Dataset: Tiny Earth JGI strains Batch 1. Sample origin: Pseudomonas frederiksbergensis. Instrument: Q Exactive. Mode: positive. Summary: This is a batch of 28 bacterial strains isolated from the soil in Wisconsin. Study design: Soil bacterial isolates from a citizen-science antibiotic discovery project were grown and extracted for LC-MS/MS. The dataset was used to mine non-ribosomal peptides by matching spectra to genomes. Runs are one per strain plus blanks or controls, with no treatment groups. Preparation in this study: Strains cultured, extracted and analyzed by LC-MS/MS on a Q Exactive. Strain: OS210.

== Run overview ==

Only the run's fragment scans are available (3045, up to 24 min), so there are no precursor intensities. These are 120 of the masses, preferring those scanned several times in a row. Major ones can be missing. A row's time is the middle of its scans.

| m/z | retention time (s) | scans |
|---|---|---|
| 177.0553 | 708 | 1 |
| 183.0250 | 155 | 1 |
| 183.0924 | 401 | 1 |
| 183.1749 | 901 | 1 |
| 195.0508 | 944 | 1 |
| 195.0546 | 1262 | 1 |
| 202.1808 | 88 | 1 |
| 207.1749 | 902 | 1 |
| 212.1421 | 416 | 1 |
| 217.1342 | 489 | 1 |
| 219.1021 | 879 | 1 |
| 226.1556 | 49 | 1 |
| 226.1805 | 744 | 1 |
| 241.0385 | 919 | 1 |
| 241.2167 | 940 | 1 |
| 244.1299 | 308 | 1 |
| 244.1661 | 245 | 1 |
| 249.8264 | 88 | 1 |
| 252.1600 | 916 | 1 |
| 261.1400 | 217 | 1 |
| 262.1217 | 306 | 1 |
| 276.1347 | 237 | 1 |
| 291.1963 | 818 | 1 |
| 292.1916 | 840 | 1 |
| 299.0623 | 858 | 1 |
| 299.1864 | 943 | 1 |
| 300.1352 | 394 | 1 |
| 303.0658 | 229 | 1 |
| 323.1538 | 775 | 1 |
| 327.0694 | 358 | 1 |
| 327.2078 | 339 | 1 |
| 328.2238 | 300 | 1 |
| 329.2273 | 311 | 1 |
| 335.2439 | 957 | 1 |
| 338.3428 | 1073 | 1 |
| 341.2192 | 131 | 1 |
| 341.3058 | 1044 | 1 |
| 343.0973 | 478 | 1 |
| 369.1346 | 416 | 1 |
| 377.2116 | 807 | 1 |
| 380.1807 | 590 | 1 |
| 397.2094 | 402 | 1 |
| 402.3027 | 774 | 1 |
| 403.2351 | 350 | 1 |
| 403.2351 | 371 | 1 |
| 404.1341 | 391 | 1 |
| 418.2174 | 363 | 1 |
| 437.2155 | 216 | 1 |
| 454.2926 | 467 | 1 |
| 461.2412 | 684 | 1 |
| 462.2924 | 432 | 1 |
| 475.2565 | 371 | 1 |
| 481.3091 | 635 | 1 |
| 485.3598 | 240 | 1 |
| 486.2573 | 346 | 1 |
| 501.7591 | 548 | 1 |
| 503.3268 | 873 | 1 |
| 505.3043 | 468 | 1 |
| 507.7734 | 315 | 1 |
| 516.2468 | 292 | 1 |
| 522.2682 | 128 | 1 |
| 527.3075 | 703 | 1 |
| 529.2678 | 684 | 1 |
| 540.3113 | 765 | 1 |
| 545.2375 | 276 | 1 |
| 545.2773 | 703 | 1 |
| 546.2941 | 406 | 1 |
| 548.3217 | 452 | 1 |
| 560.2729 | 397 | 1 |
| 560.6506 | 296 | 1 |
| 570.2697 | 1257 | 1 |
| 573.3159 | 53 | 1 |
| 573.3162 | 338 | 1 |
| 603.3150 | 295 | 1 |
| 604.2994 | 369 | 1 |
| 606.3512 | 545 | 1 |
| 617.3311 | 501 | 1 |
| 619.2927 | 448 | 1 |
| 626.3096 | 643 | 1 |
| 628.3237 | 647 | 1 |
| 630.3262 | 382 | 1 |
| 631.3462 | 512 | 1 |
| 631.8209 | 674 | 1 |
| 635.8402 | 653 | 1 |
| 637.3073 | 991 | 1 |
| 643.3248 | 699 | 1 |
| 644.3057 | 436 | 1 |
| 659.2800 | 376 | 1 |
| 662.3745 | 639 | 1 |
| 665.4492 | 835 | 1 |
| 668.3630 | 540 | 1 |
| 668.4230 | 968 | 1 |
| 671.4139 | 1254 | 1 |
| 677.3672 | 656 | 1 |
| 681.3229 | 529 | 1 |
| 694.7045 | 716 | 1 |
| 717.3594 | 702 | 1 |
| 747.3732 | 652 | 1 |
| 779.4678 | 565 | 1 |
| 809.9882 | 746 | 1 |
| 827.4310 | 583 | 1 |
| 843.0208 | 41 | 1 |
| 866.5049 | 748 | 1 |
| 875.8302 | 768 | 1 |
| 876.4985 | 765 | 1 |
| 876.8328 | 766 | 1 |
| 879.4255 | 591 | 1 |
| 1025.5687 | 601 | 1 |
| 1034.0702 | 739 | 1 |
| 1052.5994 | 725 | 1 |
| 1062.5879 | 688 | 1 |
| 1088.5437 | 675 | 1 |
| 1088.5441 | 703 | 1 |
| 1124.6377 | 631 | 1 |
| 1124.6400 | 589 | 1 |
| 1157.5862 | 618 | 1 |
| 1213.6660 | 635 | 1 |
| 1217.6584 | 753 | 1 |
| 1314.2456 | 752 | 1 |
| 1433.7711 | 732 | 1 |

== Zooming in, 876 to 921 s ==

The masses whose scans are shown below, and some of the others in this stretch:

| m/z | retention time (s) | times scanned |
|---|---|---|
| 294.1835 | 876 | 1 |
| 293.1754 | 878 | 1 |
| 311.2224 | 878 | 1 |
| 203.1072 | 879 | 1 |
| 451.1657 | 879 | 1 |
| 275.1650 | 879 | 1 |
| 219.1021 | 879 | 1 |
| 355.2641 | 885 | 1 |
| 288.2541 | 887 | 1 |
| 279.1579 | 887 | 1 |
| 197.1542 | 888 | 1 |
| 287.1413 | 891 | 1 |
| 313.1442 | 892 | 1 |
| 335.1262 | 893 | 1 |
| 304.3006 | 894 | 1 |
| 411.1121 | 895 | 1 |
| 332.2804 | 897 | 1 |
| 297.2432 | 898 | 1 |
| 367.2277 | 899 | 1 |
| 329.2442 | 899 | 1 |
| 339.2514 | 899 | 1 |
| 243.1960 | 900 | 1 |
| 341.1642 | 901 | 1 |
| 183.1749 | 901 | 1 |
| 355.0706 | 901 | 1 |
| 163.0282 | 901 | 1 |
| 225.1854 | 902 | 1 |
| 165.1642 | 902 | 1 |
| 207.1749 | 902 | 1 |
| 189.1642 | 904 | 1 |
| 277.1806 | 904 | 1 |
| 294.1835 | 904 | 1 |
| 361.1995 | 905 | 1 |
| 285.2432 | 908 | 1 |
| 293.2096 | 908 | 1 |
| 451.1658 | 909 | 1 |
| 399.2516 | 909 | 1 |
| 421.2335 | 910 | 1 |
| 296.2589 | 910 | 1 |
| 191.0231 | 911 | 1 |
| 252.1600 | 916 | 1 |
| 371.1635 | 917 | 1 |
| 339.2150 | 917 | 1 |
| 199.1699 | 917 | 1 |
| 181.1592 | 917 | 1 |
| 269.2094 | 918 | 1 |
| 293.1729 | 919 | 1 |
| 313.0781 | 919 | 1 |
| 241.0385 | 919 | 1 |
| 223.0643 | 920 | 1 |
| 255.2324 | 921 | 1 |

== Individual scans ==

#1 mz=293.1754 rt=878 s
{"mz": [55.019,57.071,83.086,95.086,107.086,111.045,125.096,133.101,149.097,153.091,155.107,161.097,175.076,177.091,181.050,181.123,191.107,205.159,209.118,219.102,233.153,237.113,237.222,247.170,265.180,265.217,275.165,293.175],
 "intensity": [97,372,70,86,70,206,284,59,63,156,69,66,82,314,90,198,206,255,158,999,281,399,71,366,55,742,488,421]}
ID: Likely formula C17H24O4 ([M+H]+, ion C17H25O4+).
Peaks: 293.175: C17H25O4+ precursor; 275.165: C17H23O3+; 265.180: C16H25O3+; 247.170: C16H23O2+; 237.113: C13H17O4+; 219.102: C13H15O3+; 209.118: C12H17O3+; 205.159: C14H21O+; 191.107: C12H15O2+; 181.123: C11H17O2+; 181.050: C9H9O4+; 177.091: C11H13O2+; 175.076: C11H11O2+; 161.097: C11H13O+; 155.107: C9H15O2+; 153.091: C9H13O2+; 149.097: C10H13O+; 133.101: C10H13+; 125.096: C8H13O+; 111.045: C6H7O2+; 107.086: C8H11+; 95.086: C7H11+; 83.086: C6H11+; 57.071: C4H9+; 55.019: C3H3O+

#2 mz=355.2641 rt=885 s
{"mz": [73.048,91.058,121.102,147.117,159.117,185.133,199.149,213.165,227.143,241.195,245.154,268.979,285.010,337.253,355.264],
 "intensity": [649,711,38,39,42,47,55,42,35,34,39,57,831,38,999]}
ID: Likely siloxane background ion.

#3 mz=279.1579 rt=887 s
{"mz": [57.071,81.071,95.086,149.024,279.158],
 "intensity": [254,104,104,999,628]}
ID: Ion formula probably C14H24NaO4+. The call may need more than this one scan.

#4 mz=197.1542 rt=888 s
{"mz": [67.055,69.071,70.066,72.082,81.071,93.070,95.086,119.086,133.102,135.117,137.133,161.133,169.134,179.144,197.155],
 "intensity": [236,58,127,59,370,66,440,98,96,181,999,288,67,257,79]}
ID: Mass differences fit H2O to 179.144, 2 H2O to 161.133, C2H4O2 to 137.133. Small ions: 169.134 C9H17N2O+, 137.133 C10H17+, 135.117 C10H15+, 95.086 C7H11+, 93.070 C7H9+, 81.071 C6H9+. Formula: undetermined. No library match.

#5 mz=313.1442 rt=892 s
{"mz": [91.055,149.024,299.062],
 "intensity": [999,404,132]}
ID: [M+H]+ of C19H20O4; probably Benzyl butyl phthalate, CCCCOC(=O)c1ccccc1C(=O)OCc1ccccc1 or a near isomer. Class: Benzene and substituted derivatives.
Peaks: 149.024: C8H5O3+; 91.055: C7H7+

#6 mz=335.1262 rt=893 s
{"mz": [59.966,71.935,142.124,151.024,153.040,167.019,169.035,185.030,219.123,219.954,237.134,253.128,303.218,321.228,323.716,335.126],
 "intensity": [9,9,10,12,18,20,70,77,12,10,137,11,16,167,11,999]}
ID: Comes out with scan 5, and the two masses fit one molecule, C19H20O4, as [M+H]+ there and [M+Na]+ here. The ion is then C19H20NaO4+.

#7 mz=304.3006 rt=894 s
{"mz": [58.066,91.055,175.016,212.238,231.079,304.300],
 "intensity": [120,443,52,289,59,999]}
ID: [M]+ of C21H38N; probably Benzododecinium, CCCCCCCCCCCC[N+](C)(C)Cc1ccccc1 or a near isomer.
Peaks: 304.300: C21H38N+ precursor; 212.238: C14H30N+; 91.055: C7H7+; 58.066: C3H8N+

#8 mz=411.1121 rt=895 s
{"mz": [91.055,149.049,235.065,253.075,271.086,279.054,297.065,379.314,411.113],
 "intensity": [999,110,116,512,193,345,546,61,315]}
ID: Candidate ion formulas, none certain: C19H23O8S+, score 0.60. Top candidate: [M+H]+ of C19H22O8S. Under C19H23O8S+: assigned ions: 297.065 C10H17O8S+, 279.054 C10H15O7S+, 253.075 C9H17O6S+, 235.065 C9H15O5S+, 91.055 C7H7+. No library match.

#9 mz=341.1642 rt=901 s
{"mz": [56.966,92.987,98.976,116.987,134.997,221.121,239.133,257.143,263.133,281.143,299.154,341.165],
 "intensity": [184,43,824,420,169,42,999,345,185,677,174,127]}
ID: Reads as calcium adduct ion (CaC16H29O5+).

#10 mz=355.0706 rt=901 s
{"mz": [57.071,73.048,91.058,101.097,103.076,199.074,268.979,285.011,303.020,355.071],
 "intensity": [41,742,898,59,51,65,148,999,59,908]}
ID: Likely siloxane background ion.

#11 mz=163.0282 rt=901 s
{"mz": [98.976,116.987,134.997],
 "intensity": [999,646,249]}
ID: Likely inorganic or metal-containing ion.

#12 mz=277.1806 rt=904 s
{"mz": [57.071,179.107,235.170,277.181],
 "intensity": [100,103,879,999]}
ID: Tentatively (2,6-ditert-butyl-4-formylphenyl) acetate, CC(=O)Oc1c(C(C)(C)C)cc(C=O)cc1C(C)(C)C or a related isomer (C17H24O3, [M+H]+).
Peaks: 277.181: C17H25O3+ precursor; 235.170: C15H23O2+; 179.107: C11H15O2+; 57.071: C4H9+
Structure candidates for C17H24O3 [M+H]+, most likely first: (2,6-ditert-butyl-4-formylphenyl) acetate, CC(=O)Oc1c(C(C)(C)C)cc(C=O)cc1C(C)(C)C 0.35; (2,4-ditert-butyl-6-formylphenyl) acetate, CC(=O)Oc1c(C=O)cc(C(C)(C)C)cc1C(C)(C)C 0.05; (3,6-ditert-butyl-2-formylphenyl) acetate, CC(=O)Oc1c(C(C)(C)C)ccc(C(C)(C)C)c1C=O 0.03; CC(=O)OC=C1C=C(C(C)(C)C)C(=O)C(C(C)(C)C)=C1 0.03; none of these 0.54

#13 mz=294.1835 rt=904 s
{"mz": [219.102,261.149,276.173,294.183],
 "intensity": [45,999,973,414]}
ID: Mass differences fit H2O to 276.173. Candidate ion formulas, none certain: C13H29NO4P+, score 0.09. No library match.

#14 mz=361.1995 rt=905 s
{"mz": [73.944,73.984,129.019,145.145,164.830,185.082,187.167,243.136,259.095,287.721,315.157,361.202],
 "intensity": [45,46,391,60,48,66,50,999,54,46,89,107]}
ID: Ion formula probably C19H30NaO5+. Another ion of the same compound would help confirm this.
Peaks: 361.202: C19H30NaO5+ precursor; 315.157: C17H24NaO4+; 259.095: C13H16NaO4+; 243.136: C14H20NaO2+; 185.082: C9H13O4+; 129.019: C5H5O4+

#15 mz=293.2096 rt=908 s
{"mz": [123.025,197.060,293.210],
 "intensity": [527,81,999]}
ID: Composition C16H30NaO3+; not identified further. Another ion of the same compound would help confirm this.

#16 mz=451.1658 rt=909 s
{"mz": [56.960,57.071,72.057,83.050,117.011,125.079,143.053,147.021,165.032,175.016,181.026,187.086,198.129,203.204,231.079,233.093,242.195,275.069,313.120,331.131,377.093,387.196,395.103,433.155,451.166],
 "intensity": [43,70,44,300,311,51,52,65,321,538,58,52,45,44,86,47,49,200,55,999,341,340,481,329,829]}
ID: Ion formula probably C19H33O8P2+.
Peaks: 451.166: C19H33O8P2+ precursor; 433.155: C19H31O7P2+; 395.103: C15H25O8P2+; 377.093: C15H23O7P2+; 231.079: C10H16O4P+; 181.026: C5H10O5P+; 175.016: C6H8O4P+; 165.032: C5H10O4P+; 147.021: C5H8O3P+; 83.050: C5H7O+; 57.071: C4H9+

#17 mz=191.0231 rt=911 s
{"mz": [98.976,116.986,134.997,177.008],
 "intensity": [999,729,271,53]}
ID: Reads as calcium adduct ion (CaC5H11O5+).

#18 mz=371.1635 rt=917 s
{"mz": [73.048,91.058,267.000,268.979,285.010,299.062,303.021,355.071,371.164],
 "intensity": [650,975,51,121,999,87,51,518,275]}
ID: Likely siloxane background ion.

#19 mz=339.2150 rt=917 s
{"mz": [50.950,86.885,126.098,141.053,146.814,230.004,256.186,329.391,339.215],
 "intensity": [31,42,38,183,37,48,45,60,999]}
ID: Ion formula probably C17H32NaO5+. Another ion of the same compound would help confirm this.

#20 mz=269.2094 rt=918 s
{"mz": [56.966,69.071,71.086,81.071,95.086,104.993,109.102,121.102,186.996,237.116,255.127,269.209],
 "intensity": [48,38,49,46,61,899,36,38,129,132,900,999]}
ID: Composition C14H30NaO3+; not identified further. Another ion of the same compound would help confirm this. Some main peaks are unassigned, so the spectrum may be mixed.

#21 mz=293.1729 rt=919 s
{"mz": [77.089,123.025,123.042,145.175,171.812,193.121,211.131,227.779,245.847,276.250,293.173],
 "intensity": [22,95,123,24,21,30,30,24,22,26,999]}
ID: Ion formula probably C15H26NaO4+.

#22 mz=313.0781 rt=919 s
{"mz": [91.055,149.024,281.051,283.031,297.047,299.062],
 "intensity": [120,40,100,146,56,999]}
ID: Likely siloxane background ion.

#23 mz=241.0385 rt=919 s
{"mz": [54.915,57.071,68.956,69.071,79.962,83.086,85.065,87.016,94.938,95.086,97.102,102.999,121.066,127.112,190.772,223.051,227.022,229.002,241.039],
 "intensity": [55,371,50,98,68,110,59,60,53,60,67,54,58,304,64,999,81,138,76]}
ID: Small ions: 85.065 C5H9O+, 83.086 C6H11+. Formula: undetermined. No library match.

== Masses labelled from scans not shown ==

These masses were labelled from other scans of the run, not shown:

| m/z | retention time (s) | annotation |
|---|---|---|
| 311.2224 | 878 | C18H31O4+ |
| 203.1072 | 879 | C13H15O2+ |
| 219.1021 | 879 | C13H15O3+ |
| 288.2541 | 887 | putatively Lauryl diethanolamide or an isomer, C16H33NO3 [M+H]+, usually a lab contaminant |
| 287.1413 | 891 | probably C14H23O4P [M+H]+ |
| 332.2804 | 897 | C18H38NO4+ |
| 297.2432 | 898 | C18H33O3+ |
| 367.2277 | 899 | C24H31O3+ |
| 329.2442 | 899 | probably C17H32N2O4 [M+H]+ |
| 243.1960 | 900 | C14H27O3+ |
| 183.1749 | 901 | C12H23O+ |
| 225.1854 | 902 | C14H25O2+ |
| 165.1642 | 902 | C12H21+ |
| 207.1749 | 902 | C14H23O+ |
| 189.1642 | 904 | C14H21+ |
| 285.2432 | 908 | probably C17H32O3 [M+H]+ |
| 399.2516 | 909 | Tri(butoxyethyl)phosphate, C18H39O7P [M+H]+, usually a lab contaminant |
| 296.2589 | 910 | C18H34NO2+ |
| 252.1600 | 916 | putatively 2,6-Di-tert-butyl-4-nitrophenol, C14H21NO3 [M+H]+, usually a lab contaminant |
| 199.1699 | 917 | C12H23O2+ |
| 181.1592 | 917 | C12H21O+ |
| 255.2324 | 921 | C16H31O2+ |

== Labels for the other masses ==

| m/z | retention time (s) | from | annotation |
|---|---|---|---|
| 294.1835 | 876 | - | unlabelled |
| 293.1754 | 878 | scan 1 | probably C17H24O4 [M+H]+ |
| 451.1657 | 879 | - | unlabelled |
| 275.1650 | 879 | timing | probably [M+H-H2O]+ of the molecule that gives 293.1754 (C17H24O4) |
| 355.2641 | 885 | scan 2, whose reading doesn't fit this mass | unlabelled |
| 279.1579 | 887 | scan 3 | tentatively C14H24NaO4+ |
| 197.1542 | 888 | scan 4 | unlabelled |
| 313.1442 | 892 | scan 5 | likely Benzyl butyl phthalate or an isomer, C19H20O4 [M+H]+, usually a lab contaminant |
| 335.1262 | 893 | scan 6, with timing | probably [M+Na]+ of the molecule that gives 313.1442 (likely Benzyl butyl phthalate or an isomer), usually a lab contaminant |
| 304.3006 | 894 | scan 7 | likely Benzododecinium or an isomer, C21H38N [M]+, usually a lab contaminant |
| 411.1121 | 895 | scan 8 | unlabelled |
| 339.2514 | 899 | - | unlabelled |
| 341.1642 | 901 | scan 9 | probably a calcium adduct ion |
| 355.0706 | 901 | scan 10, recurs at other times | probably a siloxane background ion (perhaps background, or a peak's tail) |
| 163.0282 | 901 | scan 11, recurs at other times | probably an inorganic or metal-containing ion (perhaps background, or a peak's tail) |
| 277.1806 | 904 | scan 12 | tentatively (2,6-ditert-butyl-4-formylphenyl) acetate or an isomer, C17H24O3 [M+H]+, usually a lab contaminant |
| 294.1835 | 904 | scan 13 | unlabelled |
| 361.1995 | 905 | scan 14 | tentatively C19H30NaO5+ |
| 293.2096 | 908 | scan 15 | probably C16H30NaO3+ |
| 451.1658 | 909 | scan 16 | tentatively C19H33O8P2+ |
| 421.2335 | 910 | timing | probably [M+Na]+ of the molecule that gives 399.2516 (Tri(butoxyethyl)phosphate), usually a lab contaminant |
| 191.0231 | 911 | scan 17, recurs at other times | probably a calcium adduct ion (perhaps background, or a peak's tail) |
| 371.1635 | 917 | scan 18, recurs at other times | probably a siloxane background ion (perhaps background, or a peak's tail) |
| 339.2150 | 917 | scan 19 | tentatively C17H32NaO5+ |
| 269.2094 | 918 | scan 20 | probably C14H30NaO3+ (the spectrum may be mixed) |
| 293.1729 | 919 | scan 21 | tentatively C15H26NaO4+ |
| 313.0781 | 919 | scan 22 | probably a siloxane background ion |
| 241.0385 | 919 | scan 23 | unlabelled |
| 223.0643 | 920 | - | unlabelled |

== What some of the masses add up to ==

- At 878 s, 2 masses probably come from one molecule, C17H24O4: 293.1754 [M+H]+ and 275.1650 [M+H-H2O]+.
- At 892 s, 2 masses probably come from one molecule, likely Benzyl butyl phthalate or an isomer (C19H20O4), usually a lab contaminant: 313.1442 [M+H]+ and 335.1262 [M+Na]+.
- At 909 s, 2 masses probably come from one molecule, Tri(butoxyethyl)phosphate (C18H39O7P), usually a lab contaminant: 399.2516 [M+H]+ and 421.2335 [M+Na]+.